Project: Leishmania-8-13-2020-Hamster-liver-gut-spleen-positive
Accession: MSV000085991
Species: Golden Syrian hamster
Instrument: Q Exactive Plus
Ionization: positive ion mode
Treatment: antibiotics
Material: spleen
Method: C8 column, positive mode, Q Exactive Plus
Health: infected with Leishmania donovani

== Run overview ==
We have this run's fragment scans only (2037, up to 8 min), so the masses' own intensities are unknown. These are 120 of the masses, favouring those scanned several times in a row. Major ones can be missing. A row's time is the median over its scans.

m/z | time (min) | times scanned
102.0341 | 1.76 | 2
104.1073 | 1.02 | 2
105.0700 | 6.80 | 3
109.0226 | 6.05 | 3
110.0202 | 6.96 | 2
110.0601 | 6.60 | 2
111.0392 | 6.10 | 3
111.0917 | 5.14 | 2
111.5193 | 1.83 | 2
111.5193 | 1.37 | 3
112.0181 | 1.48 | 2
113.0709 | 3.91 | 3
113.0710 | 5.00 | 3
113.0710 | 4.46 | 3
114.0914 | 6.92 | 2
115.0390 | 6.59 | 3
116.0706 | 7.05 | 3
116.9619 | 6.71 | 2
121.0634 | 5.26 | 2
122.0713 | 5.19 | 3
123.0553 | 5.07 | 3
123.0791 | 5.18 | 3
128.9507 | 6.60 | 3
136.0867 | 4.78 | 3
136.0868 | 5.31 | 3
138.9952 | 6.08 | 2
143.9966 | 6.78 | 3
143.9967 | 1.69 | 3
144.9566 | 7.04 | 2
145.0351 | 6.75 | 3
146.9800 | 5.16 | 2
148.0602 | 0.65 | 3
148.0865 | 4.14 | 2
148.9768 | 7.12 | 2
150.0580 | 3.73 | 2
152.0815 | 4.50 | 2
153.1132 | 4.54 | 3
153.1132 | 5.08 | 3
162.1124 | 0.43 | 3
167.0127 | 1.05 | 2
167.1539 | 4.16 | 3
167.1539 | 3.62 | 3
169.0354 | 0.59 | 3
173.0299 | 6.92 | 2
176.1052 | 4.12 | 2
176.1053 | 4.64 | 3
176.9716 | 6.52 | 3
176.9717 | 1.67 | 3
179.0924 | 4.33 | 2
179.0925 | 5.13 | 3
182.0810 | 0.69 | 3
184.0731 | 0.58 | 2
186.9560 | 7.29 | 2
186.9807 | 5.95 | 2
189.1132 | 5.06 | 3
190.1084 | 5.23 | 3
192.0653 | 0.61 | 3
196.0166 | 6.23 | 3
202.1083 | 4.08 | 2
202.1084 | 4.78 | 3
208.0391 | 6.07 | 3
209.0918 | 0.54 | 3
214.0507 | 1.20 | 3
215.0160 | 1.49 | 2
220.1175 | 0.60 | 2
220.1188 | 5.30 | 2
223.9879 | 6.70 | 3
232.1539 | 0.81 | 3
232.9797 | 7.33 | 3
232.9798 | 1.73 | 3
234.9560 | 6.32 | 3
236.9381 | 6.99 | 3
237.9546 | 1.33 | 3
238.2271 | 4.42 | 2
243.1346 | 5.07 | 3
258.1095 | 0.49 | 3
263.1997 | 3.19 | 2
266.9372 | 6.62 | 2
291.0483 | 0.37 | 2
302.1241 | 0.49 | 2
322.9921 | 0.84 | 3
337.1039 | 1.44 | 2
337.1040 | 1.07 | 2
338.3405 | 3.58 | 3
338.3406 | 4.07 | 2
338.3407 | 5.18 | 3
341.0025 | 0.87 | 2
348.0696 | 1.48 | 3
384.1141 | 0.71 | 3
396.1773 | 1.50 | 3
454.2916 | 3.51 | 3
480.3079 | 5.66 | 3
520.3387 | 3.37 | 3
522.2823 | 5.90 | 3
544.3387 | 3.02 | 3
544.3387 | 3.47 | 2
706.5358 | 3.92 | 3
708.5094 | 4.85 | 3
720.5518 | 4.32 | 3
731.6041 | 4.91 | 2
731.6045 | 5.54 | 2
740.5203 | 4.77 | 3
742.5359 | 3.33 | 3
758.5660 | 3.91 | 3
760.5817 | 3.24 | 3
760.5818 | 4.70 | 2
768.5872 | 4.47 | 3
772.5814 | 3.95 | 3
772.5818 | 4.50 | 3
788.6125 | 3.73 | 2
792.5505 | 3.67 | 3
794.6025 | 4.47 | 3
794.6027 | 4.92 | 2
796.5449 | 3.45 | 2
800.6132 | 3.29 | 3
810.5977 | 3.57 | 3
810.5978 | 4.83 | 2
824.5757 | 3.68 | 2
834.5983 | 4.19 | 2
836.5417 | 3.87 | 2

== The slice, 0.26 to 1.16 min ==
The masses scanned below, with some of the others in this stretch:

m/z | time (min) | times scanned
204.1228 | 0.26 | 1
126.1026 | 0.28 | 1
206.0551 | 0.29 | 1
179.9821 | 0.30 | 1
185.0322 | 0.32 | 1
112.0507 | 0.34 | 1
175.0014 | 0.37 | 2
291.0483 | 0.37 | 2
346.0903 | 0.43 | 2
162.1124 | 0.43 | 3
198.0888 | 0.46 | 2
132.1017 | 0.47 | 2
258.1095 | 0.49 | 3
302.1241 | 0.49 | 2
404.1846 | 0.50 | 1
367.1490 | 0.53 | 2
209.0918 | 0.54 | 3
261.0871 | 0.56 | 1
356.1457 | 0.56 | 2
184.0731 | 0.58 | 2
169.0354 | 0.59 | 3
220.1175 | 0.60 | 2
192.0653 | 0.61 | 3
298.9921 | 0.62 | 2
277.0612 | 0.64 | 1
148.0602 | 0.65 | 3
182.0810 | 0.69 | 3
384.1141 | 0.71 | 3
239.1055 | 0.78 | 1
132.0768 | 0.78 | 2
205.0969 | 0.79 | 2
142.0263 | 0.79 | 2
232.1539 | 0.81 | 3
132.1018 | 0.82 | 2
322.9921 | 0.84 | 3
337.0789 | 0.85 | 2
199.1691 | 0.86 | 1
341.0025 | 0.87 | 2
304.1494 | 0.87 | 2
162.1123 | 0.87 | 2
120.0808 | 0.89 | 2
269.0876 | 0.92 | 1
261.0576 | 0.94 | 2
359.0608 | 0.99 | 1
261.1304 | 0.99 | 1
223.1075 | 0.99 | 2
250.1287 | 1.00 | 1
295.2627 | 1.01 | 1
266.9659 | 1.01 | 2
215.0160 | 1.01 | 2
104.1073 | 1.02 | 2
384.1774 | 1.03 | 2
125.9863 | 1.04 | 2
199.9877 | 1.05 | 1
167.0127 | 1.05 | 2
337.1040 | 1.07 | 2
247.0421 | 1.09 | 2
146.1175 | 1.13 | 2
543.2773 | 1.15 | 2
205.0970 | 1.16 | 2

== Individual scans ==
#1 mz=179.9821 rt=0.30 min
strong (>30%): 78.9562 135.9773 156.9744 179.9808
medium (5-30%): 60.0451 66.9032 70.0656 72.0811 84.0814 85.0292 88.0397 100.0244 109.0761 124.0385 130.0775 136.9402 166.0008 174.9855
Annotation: Unassigned.

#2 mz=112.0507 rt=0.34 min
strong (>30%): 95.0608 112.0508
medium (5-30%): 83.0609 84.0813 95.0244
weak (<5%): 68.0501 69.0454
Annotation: Ion formula C4H6N3O+; adduct and structure open.

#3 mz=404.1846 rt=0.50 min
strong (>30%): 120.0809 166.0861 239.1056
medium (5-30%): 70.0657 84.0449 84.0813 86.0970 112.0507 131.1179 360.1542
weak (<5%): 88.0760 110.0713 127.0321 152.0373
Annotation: Candidate ion formulas, none certain: C17H30N3O6S+ 0.09. Low-mass fragments fit 120.0809 C8H10N+, 112.0507 C4H6N3O+, 86.0970 C5H12N+, 84.0813 C5H10N+, 84.0449 C4H6NO+, 70.0657 C4H8N+.

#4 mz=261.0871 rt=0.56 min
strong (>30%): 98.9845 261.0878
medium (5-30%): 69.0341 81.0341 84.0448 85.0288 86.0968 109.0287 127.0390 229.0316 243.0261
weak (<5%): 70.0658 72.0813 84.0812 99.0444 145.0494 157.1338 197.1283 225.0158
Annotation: Ion formula probably C8H18N2NaO4S+. This ion alone may not settle the call. Estimated probability 0.52.
Fragment ions:
- m/z 261.0878 precursor
- m/z 157.1338 C8H17N2O+
- m/z 145.0494 C6H9O4+
- m/z 127.0390 C6H7O3+
- m/z 109.0287 C6H5O2+
- m/z 99.0444 C5H7O2+
- m/z 86.0968 C5H12N+
- m/z 85.0288 C4H5O2+
- m/z 84.0812 C5H10N+
- m/z 84.0448 C4H6NO+
- m/z 81.0341 C5H5O+
- m/z 72.0813 C4H10N+
- m/z 70.0658 C4H8N+
- m/z 69.0341 C4H5O+

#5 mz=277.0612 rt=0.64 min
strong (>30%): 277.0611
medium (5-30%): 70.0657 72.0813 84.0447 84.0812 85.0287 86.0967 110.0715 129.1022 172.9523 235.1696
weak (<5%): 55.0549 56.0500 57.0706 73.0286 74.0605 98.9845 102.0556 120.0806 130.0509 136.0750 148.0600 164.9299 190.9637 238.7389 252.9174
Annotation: Low-mass fragments fit 130.0509 C5H8NO3+, 110.0715 C5H8N3+, 102.0556 C4H8NO2+, 86.0967 C5H12N+, 85.0287 C4H5O2+, 84.0812 C5H10N+, 84.0447 C4H6NO+, 74.0605 C3H8NO+, 73.0286 C3H5O2+, 72.0813 C4H10N+, 70.0657 C4H8N+, 57.0706 C4H9+, 56.0500 C3H6N+, 55.0549 C4H7+.

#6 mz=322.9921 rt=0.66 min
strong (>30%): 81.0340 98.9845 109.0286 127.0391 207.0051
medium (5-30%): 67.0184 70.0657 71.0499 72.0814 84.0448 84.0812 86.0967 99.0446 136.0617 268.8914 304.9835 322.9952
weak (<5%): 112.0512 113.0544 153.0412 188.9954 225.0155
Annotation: Losses from the precursor: H2O to 304.9835. Low-mass fragments fit 109.0286 C6H5O2+, 99.0446 C5H7O2+, 86.0967 C5H12N+, 84.0812 C5H10N+, 84.0448 C4H6NO+, 81.0340 C5H5O+, 72.0814 C4H10N+, 71.0499 C4H7O+, 70.0657 C4H8N+, 67.0184 C4H3O+.

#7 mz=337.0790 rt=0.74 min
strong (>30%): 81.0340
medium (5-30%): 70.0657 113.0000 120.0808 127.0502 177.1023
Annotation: Tentatively COP(=O)(O)OC1CC(n2cc(C)c(=O)[nH]c2=O)OC1CO (C11H17N2O8P, [M+H]+). Estimated probability 0.50.
Ranked candidates for C11H17N2O8P [M+H]+:
- COP(=O)(O)OC1CC(n2cc(C)c(=O)[nH]c2=O)OC1CO, p=0.50
- Cc1cn(C2CC(O)C(C)(OCP(=O)(O)O)O2)c(=O)[nH]c1=O, p=0.06
- COP(=O)(O)OCC1OC(n2cc(C)c(=O)[nH]c2=O)CC1O, p=0.05
- other, p=0.39
Fragment ions:
- m/z 177.1023 C10H13N2O+
- m/z 127.0502 C5H7N2O2+
- m/z 120.0808 C8H10N+
- m/z 113.0000 CH6O4P+
- m/z 81.0340 C5H5O+
- m/z 70.0657 C4H8N+

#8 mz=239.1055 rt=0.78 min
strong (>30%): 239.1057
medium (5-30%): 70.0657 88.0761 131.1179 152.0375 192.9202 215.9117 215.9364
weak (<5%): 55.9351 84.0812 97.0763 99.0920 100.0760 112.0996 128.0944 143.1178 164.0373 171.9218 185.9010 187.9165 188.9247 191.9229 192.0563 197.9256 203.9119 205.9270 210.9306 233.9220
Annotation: Likely 4-(2-Hydroxyethyl)-1-piperazineethanesulfonic acid, O=S(=O)(O)CCN1CCN(CCO)CC1 (C8H18N2O4S, [M+H]+). Estimated probability 0.88.
Ranked candidates for C8H18N2O4S [M+H]+:
- 4-(2-Hydroxyethyl)-1-piperazineethanesulfonic acid, O=S(=O)(O)CCN1CCN(CCO)CC1, p=0.88
- other, p=0.12
Fragment ions:
- m/z 239.1057 precursor
- m/z 164.0373 C5H10NO3S+ (loss of C3H9NO)
- m/z 152.0375 C4H10NO3S+ (loss of C4H9NO)
- m/z 143.1178 C7H15N2O+ (piece *CN1CCN(CCO)CC1)
- m/z 131.1179 C6H15N2O+ (piece *N1CCN(CCO)CC1)
- m/z 100.0760 C5H10NO+
- m/z 99.0920 C5H11N2+
- m/z 97.0763 C5H9N2+
- m/z 88.0761 C4H10NO+
- m/z 84.0812 C5H10N+
- m/z 70.0657 C4H8N+

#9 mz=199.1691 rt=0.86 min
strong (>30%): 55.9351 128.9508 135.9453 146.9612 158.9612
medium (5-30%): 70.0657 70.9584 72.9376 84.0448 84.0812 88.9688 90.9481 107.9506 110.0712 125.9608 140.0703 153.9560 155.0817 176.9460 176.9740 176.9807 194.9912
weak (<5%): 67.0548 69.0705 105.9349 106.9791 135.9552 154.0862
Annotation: No confident match or formula.

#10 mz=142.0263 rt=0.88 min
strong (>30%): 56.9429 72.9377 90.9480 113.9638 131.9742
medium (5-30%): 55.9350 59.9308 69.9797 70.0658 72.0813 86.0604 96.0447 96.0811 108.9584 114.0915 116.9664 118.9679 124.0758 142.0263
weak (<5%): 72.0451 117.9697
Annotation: Reads as inorganic or metal-containing ion. Estimated probability 0.80.

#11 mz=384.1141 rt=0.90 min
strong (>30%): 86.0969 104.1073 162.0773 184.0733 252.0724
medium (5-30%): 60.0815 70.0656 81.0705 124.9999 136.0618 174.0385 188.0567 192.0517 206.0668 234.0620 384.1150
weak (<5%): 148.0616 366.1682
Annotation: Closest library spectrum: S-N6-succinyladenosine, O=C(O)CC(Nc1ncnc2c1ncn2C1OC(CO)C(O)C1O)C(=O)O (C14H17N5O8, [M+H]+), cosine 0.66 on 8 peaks; too weak to name it. Losses from the precursor: C5H8O4 to 252.0724. Low-mass fragments fit 104.1073 C5H14NO+, 86.0969 C5H12N+, 81.0705 C6H9+, 70.0656 C4H8N+, 60.0815 C3H10N+.

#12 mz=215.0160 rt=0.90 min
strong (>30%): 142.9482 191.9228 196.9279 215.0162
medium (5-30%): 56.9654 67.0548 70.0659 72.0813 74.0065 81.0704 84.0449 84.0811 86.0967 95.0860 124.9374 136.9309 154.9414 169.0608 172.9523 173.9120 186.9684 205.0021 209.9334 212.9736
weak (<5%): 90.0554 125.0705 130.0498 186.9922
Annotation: Unknown.

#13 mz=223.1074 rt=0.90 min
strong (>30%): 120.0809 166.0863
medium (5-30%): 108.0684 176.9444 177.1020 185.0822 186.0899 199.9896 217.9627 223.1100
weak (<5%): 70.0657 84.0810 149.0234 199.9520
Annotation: [M+H]+ of C11H14N2O3; probably Glycyl-phenylalanine, NCC(=O)NC(Cc1ccccc1)C(=O)O or a near isomer. Estimated probability 0.84.
Fragment ions:
- m/z 223.1100 precursor
- m/z 177.1020 C10H13N2O+ (loss of CH2O2)
- m/z 166.0863 C9H12NO2+ (loss of C2H3NO)
- m/z 149.0234 C8H5O3+ (loss of C3H10N2)
- m/z 120.0809 C8H10N+
- m/z 84.0810 C5H10N+
- m/z 70.0657 C4H8N+

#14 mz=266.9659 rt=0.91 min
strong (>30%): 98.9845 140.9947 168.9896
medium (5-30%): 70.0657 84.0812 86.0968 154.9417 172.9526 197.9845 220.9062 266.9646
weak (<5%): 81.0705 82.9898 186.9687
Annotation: Tentatively 2,3-Bisphosphoglyceric acid, O=C(O)C(COP(=O)(O)O)OP(=O)(O)O or a related isomer (C3H8O10P2, [M+H]+). This scan alone may not settle the call. Estimated probability 0.60.
Ranked candidates for C3H8O10P2 [M+H]+:
- 2,3-Bisphosphoglyceric acid, O=C(O)C(COP(=O)(O)O)OP(=O)(O)O, p=0.39
- 1,3-Bisphosphoglyceric acid, O=C(OP(=O)(O)O)C(O)COP(=O)(O)O, p=0.30
- phosphono 3-hydroxy-2-phosphonooxypropanoate, O=C(OP(=O)(O)O)C(CO)OP(=O)(O)O, p=0.07
- (1,2-dihydroxy-3-oxo-3-phosphonooxypropyl)phosphonic acid, O=C(OP(=O)(O)O)C(O)C(O)P(=O)(O)O, p=0.06
- other, p=0.18
Fragment ions:
- m/z 266.9646 precursor
- m/z 168.9896 C3H6O6P+ (loss of H3PO4)
- m/z 140.9947 C2H6O5P+
- m/z 98.9845 H4O4P+
- m/z 82.9898 H4O3P+

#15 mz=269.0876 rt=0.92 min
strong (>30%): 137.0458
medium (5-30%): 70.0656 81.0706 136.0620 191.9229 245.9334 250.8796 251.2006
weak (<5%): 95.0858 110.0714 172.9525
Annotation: Ion formula probably C10H13N4O5+. Estimated probability 0.66.
Ranked candidates for C10H12N4O5 [M+H]+:
- Inosine, O=c1nc[nH]c2c1ncn2C1OC(CO)C(O)C1O, p=0.26
- Allopurinol riboside, OCC1OC(n2ncc3c(O)ncnc32)C(O)C1O, p=0.08
- other, p=0.66
Fragment ions:
- m/z 137.0458 C5H5N4O+
- m/z 110.0714 C5H8N3+
- m/z 95.0858 C7H11+
- m/z 81.0706 C6H9+
- m/z 70.0656 C4H8N+

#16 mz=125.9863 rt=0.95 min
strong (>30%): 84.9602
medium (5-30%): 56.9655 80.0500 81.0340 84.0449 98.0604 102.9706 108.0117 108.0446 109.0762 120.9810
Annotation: Probably not a sample metabolite as such: calcium adduct ion, CaC3H4NO2+. Estimated probability 0.65.

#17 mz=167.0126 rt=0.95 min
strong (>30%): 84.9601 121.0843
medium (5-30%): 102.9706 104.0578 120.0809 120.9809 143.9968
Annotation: Reads as inorganic or metal-containing ion. This scan alone may not settle the call. Estimated probability 0.78.

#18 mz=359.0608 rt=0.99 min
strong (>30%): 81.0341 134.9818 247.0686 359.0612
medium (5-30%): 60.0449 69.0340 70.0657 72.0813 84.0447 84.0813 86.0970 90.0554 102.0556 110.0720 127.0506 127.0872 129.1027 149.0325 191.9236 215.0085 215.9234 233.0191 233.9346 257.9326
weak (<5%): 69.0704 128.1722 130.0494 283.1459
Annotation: Likely formula C11H17N2O8P ([M+Na]+, ion C11H17N2NaO8P+). Estimated probability 0.95.
Ranked candidates for C11H17N2O8P [M+Na]+:
- COP(=O)(O)OC1CC(n2cc(C)c(=O)[nH]c2=O)OC1CO, p=0.18
- Cc1cn(C2CC(O)C(C)(OCP(=O)(O)O)O2)c(=O)[nH]c1=O, p=0.04
- other, p=0.78
Fragment ions:
- m/z 359.0612 precursor
- m/z 149.0325 C5H6N2NaO2+
- m/z 134.9818 CH5NaO4P+
- m/z 130.0494 C5H8NO3+
- m/z 129.1027 C6H13N2O+
- m/z 127.0872 C6H11N2O+
- m/z 127.0506 C5H7N2O2+
- m/z 102.0556 C4H8NO2+
- m/z 90.0554 C3H8NO2+
- m/z 86.0970 C5H12N+
- m/z 84.0813 C5H10N+
- m/z 84.0447 C4H6NO+
- m/z 81.0341 C5H5O+
- m/z 72.0813 C4H10N+
- m/z 70.0657 C4H8N+
- m/z 69.0704 C5H9+
- m/z 69.0340 C4H5O+
- m/z 60.0449 C2H6NO+

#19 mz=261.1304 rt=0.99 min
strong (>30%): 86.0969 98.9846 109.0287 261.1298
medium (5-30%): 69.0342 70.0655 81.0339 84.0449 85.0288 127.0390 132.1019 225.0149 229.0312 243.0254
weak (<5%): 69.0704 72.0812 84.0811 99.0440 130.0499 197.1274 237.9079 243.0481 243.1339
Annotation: Low-mass fragments fit 81.0339 C5H5O+, 69.0704 C5H9+, 69.0342 C4H5O+.

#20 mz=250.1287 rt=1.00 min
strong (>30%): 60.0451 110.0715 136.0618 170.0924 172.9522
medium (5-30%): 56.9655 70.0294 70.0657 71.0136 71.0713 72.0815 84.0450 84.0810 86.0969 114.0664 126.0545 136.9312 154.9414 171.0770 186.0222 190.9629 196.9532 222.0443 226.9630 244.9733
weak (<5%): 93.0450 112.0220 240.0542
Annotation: Ion formula probably C10H20NO6+. May be an in-source fragment.

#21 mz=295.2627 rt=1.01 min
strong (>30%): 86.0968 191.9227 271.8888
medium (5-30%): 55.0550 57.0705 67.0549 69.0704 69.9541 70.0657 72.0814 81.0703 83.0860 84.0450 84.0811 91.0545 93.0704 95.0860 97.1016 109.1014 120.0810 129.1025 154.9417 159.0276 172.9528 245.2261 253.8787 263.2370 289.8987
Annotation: Losses from the precursor: CH4O to 263.2370. Low-mass fragments fit 109.1014 C8H13+, 97.1016 C7H13+, 95.0860 C7H11+, 93.0704 C7H9+, 91.0545 C7H7+, 86.0968 C5H12N+, 84.0811 C5H10N+, 84.0450 C4H6NO+, 83.0860 C6H11+, 81.0703 C6H9+, 72.0814 C4H10N+, 70.0657 C4H8N+, 69.0704 C5H9+, 67.0549 C5H7+, 57.0705 C4H9+, 55.0550 C4H7+.

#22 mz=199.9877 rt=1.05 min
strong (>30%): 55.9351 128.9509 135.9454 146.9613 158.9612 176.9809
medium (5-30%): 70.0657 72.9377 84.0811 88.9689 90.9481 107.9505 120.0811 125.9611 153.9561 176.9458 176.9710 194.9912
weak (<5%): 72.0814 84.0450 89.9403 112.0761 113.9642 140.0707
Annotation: Reads as inorganic or metal-containing ion. Estimated probability 0.80.

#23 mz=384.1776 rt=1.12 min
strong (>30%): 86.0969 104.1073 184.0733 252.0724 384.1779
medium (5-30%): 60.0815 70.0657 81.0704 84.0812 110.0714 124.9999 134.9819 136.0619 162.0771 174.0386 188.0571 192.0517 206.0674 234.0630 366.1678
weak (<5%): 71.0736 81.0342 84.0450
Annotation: Tentatively the lipid LPC 7:1;O (C15H30NO8P, [M+H]+). Estimated probability 0.65.
Fragment ions:
- m/z 384.1779 precursor
- m/z 366.1678 C15H29NO7P+ (loss of H2O)
- m/z 184.0733 C5H15NO4P+
- m/z 162.0771 C6H12NO4+
- m/z 124.9999 C2H6O4P+
- m/z 104.1073 C5H14NO+
- m/z 86.0969 C5H12N+
- m/z 84.0812 C5H10N+
- m/z 84.0450 C4H6NO+
- m/z 81.0704 C6H9+
- m/z 81.0342 C5H5O+
- m/z 70.0657 C4H8N+
- m/z 60.0815 C3H10N+

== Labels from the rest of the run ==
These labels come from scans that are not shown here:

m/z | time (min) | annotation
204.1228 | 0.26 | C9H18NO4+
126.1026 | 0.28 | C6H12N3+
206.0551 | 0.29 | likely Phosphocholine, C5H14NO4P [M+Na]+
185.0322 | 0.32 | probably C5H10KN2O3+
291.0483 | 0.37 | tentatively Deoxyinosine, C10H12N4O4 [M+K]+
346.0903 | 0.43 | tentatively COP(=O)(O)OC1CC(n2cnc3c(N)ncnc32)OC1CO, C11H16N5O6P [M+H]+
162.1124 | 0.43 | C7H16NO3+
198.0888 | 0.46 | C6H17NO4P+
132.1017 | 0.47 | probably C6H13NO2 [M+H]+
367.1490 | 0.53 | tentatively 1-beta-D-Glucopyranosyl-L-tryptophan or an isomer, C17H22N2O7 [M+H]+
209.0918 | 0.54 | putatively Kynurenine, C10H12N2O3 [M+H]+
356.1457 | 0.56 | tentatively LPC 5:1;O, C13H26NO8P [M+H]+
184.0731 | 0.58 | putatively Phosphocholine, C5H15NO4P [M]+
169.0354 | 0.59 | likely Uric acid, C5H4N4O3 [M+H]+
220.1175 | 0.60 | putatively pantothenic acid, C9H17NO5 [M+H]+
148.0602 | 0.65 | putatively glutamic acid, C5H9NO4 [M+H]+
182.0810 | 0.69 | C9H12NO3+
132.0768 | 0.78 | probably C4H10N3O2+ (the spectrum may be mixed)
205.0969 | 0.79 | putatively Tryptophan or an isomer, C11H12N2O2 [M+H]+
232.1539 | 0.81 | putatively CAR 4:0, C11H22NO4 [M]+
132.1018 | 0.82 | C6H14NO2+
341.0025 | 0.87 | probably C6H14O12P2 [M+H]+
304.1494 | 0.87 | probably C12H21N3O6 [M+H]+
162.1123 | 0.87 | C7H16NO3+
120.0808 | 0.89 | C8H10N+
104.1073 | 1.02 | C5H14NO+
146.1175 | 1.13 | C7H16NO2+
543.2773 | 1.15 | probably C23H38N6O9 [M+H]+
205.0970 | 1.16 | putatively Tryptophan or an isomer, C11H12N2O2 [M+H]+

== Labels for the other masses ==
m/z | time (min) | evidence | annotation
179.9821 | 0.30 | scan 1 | unknown
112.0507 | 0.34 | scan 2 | probably C4H6N3O+
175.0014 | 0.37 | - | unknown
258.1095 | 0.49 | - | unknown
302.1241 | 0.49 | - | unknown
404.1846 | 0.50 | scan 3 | unknown
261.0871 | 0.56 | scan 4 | tentatively C8H18N2NaO4S+
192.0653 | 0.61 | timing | probably [M+H-NH3]+ of the molecule that gives 209.0918 (putatively Kynurenine)
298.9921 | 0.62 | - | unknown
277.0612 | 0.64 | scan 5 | unknown
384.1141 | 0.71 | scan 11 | unknown
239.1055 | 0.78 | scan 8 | likely 4-(2-Hydroxyethyl)-1-piperazineethanesulfonic acid, C8H18N2O4S [M+H]+, usually a lab contaminant
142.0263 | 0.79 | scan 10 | probably an inorganic or metal-containing ion
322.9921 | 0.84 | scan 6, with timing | probably [M+H-H2O]+ of the molecule that gives 341.0025 (C6H14O12P2)
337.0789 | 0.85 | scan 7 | tentatively COP(=O)(O)OC1CC(n2cc(C)c(=O)[nH]c2=O)OC1CO, C11H17N2O8P [M+H]+
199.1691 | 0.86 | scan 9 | unknown
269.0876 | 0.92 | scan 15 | tentatively C10H13N4O5+
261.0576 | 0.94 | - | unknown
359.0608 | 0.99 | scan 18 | probably C11H17N2O8P [M+Na]+
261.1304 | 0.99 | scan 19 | unknown
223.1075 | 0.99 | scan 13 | likely Glycyl-phenylalanine or an isomer, C11H14N2O3 [M+H]+
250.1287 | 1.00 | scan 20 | tentatively C10H20NO6+
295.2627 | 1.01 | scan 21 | unknown
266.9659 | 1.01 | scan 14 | tentatively 2,3-Bisphosphoglyceric acid or an isomer, C3H8O10P2 [M+H]+
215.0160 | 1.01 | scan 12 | unknown
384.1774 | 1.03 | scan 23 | tentatively LPC 7:1;O, C15H30NO8P [M+H]+
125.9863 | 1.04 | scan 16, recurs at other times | probably a calcium adduct ion (perhaps background, or a peak's tail)
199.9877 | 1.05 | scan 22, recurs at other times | probably an inorganic or metal-containing ion (perhaps background, or a peak's tail)
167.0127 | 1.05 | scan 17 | probably an inorganic or metal-containing ion
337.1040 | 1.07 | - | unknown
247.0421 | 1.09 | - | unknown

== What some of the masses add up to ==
- At 0.54 min, 2 masses probably come from one molecule, putatively Kynurenine (C10H12N2O3): 209.0918 [M+H]+ and 192.0653 [M+H-NH3]+.
- At 0.87 min, 2 masses probably come from one molecule, C6H14O12P2: 341.0025 [M+H]+ and 322.9921 [M+H-H2O]+.